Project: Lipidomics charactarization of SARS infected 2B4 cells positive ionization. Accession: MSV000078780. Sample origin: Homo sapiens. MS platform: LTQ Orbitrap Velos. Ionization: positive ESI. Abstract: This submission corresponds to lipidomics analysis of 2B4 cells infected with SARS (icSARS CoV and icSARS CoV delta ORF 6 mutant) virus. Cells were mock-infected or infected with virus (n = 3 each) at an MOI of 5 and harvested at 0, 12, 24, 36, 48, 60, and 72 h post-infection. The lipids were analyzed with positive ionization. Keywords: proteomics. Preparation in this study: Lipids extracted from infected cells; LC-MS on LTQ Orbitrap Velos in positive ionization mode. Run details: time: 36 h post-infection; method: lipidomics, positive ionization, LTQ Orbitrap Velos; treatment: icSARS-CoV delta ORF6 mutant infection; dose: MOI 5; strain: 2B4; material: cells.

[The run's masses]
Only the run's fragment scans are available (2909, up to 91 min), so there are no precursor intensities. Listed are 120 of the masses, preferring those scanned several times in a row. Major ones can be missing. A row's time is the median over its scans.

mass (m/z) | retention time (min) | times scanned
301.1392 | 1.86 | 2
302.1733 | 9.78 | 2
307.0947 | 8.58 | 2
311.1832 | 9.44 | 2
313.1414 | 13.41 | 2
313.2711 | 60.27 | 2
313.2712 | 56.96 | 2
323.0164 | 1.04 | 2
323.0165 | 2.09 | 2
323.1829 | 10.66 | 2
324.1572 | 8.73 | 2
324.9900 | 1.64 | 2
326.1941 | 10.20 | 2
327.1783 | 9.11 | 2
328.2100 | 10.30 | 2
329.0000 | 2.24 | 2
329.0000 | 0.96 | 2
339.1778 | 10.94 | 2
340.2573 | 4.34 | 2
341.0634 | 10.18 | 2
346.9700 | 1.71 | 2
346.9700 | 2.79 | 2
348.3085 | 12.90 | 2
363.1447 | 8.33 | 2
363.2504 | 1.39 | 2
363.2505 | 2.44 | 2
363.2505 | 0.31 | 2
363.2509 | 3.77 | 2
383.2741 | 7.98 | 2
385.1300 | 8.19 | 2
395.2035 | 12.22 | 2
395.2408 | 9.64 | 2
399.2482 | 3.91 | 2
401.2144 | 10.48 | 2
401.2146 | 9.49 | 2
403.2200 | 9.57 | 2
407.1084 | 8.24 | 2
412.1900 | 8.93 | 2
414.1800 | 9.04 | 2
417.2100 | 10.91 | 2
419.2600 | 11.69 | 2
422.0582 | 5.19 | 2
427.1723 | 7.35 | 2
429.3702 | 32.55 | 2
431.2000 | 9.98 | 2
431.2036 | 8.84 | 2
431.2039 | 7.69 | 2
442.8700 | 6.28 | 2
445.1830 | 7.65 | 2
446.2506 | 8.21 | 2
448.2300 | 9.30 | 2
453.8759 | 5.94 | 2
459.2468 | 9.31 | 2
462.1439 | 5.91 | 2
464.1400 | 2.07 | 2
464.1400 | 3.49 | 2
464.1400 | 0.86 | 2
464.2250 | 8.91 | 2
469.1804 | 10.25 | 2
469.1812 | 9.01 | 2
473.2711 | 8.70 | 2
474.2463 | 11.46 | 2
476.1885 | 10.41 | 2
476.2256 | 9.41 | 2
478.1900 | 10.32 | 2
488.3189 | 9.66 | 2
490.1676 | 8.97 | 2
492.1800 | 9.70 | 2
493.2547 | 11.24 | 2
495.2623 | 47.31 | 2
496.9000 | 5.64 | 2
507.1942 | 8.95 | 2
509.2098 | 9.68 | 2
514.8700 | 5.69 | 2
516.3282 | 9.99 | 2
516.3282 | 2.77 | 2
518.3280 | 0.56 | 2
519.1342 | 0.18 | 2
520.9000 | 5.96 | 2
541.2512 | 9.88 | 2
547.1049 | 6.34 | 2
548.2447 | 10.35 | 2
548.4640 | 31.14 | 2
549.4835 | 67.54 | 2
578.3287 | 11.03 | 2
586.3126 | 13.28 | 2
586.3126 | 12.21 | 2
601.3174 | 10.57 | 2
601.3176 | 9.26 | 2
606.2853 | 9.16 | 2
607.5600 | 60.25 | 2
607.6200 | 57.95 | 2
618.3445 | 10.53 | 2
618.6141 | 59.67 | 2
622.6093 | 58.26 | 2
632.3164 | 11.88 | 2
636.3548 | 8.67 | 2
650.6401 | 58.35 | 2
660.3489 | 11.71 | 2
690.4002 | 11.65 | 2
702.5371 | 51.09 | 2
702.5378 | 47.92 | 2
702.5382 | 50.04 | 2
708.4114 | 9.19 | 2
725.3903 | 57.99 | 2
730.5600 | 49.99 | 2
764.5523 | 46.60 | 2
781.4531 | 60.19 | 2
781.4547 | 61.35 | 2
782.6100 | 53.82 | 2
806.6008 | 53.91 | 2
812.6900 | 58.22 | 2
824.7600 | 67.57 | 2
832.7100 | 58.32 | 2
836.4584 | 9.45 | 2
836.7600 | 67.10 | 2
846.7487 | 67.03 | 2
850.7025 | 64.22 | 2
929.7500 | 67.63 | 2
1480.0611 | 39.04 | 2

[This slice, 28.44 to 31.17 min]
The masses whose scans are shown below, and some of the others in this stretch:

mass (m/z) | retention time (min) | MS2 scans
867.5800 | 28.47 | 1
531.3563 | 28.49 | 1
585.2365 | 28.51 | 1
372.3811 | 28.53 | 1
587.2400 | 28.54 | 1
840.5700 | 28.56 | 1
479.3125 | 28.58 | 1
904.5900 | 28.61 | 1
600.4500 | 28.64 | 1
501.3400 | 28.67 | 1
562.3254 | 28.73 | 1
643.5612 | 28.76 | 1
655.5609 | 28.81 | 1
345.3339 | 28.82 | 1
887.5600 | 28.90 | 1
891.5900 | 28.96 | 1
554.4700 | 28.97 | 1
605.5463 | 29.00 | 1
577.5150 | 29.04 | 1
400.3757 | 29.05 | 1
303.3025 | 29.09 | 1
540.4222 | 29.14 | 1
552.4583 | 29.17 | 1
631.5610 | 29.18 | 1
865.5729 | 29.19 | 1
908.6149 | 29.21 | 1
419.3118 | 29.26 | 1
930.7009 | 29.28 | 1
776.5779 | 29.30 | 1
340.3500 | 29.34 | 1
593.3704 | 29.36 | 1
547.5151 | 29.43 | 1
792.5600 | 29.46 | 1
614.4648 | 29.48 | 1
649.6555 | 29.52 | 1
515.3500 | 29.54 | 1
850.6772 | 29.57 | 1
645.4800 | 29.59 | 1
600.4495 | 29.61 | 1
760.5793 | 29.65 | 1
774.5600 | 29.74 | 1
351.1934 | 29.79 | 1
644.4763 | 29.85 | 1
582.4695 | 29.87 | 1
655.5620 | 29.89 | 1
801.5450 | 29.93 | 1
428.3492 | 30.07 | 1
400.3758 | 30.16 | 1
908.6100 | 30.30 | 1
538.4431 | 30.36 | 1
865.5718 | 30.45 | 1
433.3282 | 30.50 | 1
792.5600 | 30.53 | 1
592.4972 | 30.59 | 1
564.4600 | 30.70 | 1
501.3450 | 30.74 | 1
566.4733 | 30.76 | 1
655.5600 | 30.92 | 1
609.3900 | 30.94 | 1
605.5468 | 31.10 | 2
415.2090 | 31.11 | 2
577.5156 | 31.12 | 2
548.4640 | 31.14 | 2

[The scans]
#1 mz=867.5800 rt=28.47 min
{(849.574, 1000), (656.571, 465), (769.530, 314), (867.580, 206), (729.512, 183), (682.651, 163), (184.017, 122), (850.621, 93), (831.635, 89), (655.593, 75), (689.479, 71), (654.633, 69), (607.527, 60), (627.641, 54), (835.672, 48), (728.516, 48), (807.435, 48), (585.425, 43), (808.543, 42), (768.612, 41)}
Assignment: Tentative composition C47H84N2O10P+. Another ion of the same compound would help confirm this.
Annotated peaks: 627.641 = C44H83O+; 682.651 = C46H84NO2+; 728.516 = C40H75NO8P+; 808.543 = C45H79NO9P+; 849.574 = C47H82N2O9P+; 867.580 = precursor

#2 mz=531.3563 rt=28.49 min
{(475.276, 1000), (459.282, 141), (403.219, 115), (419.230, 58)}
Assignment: Tentative composition C32H52O4P+. A better scan would help confirm this. Much of the strong signal is not assigned to this ion.

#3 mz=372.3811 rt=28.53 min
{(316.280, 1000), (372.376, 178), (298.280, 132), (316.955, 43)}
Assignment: Tentative composition C23H50NO2+. A better scan would help confirm this. Much of the strong signal is not assigned to this ion.

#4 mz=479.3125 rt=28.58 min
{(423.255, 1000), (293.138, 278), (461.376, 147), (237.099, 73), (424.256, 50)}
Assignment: No confident match or formula.

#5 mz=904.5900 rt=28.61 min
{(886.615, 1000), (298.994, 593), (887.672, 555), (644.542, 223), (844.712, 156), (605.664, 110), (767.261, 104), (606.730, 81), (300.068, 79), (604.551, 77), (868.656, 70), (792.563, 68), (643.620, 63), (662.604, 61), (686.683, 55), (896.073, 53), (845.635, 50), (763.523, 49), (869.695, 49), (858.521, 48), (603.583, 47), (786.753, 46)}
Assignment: Tentative composition C45H88NNaO13P+. Another ion of the same compound would help confirm this. Much of the strong signal is not assigned to this ion.

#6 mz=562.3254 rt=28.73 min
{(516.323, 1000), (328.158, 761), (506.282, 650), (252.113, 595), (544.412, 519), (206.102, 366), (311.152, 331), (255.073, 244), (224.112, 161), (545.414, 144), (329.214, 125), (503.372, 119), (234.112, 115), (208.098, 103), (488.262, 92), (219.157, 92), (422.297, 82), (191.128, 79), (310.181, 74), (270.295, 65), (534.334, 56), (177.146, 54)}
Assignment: Precursor loses CH2O2 to 516.323. Candidate ion formulas, none certain: C31H49NO6P+, score 0.11.

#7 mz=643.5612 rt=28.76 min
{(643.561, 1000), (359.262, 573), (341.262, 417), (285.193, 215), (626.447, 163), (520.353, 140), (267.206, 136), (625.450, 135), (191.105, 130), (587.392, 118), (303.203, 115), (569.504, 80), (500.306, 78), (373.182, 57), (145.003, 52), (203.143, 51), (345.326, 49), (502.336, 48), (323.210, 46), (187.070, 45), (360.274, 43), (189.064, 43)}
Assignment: Tentative composition C42H75O4+. A better scan would help confirm this. Much of the strong signal is not assigned to this ion.

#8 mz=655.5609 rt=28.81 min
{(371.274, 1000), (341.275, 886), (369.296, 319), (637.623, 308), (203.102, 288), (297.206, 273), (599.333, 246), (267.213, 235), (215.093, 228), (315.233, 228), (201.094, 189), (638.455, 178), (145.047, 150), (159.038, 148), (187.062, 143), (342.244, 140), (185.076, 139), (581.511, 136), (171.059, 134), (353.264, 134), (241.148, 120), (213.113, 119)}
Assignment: Composition C43H75O4+; not identified further. A better scan would help confirm this.

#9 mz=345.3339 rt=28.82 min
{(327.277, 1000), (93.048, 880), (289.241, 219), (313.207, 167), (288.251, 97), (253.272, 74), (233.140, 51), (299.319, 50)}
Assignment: Tentative composition C21H45O3+. A better scan would help confirm this. Much of the strong signal is not assigned to this ion.

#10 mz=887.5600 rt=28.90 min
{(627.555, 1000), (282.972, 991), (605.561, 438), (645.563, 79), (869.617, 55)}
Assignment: Tentative composition C47H84O13P+. Another ion of the same compound would help confirm this.

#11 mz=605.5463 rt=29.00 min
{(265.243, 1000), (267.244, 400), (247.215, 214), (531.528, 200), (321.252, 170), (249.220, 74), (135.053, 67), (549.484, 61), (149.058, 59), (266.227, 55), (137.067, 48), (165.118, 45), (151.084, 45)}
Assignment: Composition C39H73O4+; not identified further. A better scan would help confirm this.

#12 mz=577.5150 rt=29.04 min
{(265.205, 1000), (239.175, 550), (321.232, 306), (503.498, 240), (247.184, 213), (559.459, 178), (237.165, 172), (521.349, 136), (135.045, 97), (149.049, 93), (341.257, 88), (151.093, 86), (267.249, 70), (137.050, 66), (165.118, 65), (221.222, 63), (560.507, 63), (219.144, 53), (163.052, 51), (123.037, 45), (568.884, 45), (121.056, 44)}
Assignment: Tentative composition C37H69O4+. A better scan would help confirm this.

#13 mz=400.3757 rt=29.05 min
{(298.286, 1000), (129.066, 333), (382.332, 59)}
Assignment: Tentative composition C24H50NO3+.

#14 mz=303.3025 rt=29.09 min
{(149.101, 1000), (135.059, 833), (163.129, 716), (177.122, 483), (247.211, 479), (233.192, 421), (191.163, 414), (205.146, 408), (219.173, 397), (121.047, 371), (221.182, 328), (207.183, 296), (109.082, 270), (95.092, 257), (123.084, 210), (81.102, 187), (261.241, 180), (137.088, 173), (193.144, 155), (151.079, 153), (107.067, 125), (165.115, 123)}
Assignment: Composition C22H39+; not identified further. A better scan would help confirm this. Much of the strong signal is not assigned to this ion.

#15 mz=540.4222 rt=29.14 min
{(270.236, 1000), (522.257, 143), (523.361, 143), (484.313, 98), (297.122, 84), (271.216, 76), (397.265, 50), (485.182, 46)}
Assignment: Tentative composition C31H58NO6+. A better scan would help confirm this.

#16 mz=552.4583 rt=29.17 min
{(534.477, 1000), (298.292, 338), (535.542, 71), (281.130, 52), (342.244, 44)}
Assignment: Tentative composition C33H62NO5+. A better scan would help confirm this.

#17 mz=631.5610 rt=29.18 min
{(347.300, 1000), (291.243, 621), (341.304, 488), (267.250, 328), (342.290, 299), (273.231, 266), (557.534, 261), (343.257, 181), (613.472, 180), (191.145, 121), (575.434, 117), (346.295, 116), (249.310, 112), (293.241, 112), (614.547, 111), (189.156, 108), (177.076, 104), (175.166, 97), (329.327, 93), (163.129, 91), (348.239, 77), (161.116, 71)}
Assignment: Composition C41H75O4+; not identified further. A better scan would help confirm this.

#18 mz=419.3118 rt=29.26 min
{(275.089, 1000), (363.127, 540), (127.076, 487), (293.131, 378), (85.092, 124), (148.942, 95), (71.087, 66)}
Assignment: Composition C26H43O4+; not identified further. A better scan would help confirm this. Much of the strong signal is not assigned to this ion.

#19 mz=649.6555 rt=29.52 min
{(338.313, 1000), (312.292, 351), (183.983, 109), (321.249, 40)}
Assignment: Tentative composition C42H85N2O2+. A better scan would help confirm this.

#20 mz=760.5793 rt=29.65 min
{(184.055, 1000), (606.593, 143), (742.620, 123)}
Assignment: Tentative composition C42H83NO8P+. A better scan would help confirm this. Much of the strong signal is not assigned to this ion.

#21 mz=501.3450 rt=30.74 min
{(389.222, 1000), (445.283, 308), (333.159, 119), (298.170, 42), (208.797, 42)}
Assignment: Ion C31H50O3P+, likely [M+H]+ of C31H49O3P; structure open. Likely class: Benzene and substituted derivatives.
Annotated peaks: 333.159 = C19H26O3P+; 389.222 = C23H34O3P+; 445.283 = C27H42O3P+

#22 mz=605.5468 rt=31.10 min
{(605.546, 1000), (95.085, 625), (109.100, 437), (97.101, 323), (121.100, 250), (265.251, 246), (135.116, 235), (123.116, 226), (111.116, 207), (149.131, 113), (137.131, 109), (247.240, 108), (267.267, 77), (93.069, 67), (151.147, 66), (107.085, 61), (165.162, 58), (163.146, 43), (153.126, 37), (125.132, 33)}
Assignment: Ion C39H73O4+, likely [M+H-H2O]+ of C39H74O5; structure open. Likely class: Glycerolipids.
Annotated peaks: 93.069 = C7H9+; 95.085 = C7H11+; 97.101 = C7H13+; 107.085 = C8H11+; 109.100 = C8H13+; 111.116 = C8H15+; 121.100 = C9H13+; 123.116 = C9H15+; 125.132 = C9H17+; 135.116 = C10H15+; 137.131 = C10H17+; 149.131 = C11H17+; 151.147 = C11H19+; 153.126 = C10H17O+; 163.146 = C12H19+; 165.162 = C12H21+; 247.240 = C18H31+; 265.251 = C18H33O+; 267.267 = C18H35O+; 605.546 = precursor

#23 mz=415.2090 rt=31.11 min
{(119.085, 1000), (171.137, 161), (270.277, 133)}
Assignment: Tentative composition C24H31O6+. A better scan would help confirm this.
Structure candidates for C24H30O6 [M+H]+, most likely first: 0.11 Dimethyldibenzylidene sorbitol, Cc1ccc(C2OC3COC(c4ccc(C)c(C)c4)OC3C(C(O)CO)O2)cc1C; 0.06 CCc1ccc(C2OC3COC(c4ccc(CC)cc4)OC3C(C(O)CO)O2)cc1; 0.83 other
Annotated peaks: 119.085 = C9H11+; 171.137 = C10H19O2+

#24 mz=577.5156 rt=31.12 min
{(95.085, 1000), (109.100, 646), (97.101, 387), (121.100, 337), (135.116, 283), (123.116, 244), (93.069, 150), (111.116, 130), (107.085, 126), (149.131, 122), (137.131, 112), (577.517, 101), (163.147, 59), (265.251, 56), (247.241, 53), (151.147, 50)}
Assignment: Composition C37H69O4+; not identified further. Likely class: Glycerolipids.
Annotated peaks: 93.069 = C7H9+; 95.085 = C7H11+; 97.101 = C7H13+; 107.085 = C8H11+; 109.100 = C8H13+; 111.116 = C8H15+; 121.100 = C9H13+; 123.116 = C9H15+; 135.116 = C10H15+; 137.131 = C10H17+; 149.131 = C11H17+; 151.147 = C11H19+; 163.147 = C12H19+; 247.241 = C18H31+; 265.251 = C18H33O+; 577.517 = precursor

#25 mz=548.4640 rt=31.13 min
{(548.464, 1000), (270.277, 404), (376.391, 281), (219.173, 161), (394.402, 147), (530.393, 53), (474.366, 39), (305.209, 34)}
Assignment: Tentative composition C34H62NO4+. A better scan would help confirm this.
Annotated peaks: 219.173 = C15H23O+; 270.277 = C17H36NO+; 305.209 = C19H29O3+; 376.391 = C26H50N+; 394.402 = C26H52NO+; 548.464 = precursor

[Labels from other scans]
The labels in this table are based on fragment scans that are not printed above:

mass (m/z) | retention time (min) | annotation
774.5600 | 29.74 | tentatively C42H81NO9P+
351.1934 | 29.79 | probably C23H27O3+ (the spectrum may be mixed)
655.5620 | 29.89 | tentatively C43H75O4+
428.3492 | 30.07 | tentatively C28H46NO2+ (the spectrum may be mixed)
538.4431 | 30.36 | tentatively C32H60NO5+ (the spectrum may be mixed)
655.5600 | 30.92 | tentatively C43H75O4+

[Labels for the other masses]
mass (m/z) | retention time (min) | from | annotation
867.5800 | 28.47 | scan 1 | tentatively C47H84N2O10P+
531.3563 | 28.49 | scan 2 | tentatively C32H52O4P+ (the spectrum may be mixed)
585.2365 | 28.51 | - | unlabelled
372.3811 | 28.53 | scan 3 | tentatively C23H50NO2+ (the spectrum may be mixed)
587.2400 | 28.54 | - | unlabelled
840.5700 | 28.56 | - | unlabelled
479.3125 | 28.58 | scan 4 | unlabelled
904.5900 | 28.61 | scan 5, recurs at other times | tentatively C45H88NNaO13P+ (the spectrum may be mixed) (perhaps background, or a peak's tail)
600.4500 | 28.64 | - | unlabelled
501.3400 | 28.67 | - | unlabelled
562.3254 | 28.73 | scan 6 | unlabelled
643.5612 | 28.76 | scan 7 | tentatively C42H75O4+ (the spectrum may be mixed)
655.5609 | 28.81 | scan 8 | probably C43H75O4+
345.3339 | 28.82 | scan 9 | tentatively C21H45O3+ (the spectrum may be mixed)
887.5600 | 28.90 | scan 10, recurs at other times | tentatively C47H84O13P+ (perhaps background, or a peak's tail)
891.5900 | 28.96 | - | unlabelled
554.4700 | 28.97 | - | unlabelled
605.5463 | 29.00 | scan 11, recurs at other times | probably C39H73O4+ (perhaps background, or a peak's tail)
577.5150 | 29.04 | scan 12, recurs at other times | tentatively C37H69O4+ (perhaps background, or a peak's tail)
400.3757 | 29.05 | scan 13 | tentatively C24H50NO3+
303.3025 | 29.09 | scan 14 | probably C22H39+ (the spectrum may be mixed)
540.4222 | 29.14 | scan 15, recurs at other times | tentatively C31H58NO6+ (perhaps background, or a peak's tail)
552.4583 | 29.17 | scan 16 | tentatively C33H62NO5+
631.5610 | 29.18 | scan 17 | probably C41H75O4+
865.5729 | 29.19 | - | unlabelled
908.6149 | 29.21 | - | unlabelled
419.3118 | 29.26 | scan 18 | probably C26H43O4+ (the spectrum may be mixed)
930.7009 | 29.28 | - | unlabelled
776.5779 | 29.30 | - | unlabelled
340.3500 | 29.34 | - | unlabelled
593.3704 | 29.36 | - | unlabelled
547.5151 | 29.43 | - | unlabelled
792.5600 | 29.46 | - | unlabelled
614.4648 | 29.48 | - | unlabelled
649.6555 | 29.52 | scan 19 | tentatively C42H85N2O2+
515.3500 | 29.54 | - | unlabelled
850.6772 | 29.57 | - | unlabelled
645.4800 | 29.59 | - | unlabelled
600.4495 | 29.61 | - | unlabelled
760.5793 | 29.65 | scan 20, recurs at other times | tentatively C42H83NO8P+ (the spectrum may be mixed) (perhaps background, or a peak's tail)
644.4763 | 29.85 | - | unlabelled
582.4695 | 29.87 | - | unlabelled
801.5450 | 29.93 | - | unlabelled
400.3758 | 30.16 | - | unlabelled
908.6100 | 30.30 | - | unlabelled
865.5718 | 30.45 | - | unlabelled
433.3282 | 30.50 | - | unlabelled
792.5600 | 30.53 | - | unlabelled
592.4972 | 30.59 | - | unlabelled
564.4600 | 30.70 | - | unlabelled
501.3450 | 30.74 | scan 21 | probably C31H49O3P [M+H]+
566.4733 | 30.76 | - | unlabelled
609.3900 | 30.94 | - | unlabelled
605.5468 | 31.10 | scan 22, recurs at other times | probably C39H74O5 [M+H-H2O]+ (perhaps background, or a peak's tail)
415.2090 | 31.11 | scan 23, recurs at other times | tentatively C24H31O6+ (perhaps background, or a peak's tail)
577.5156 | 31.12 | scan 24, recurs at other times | C37H69O4+ (perhaps background, or a peak's tail)
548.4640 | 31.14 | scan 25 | tentatively C34H62NO4+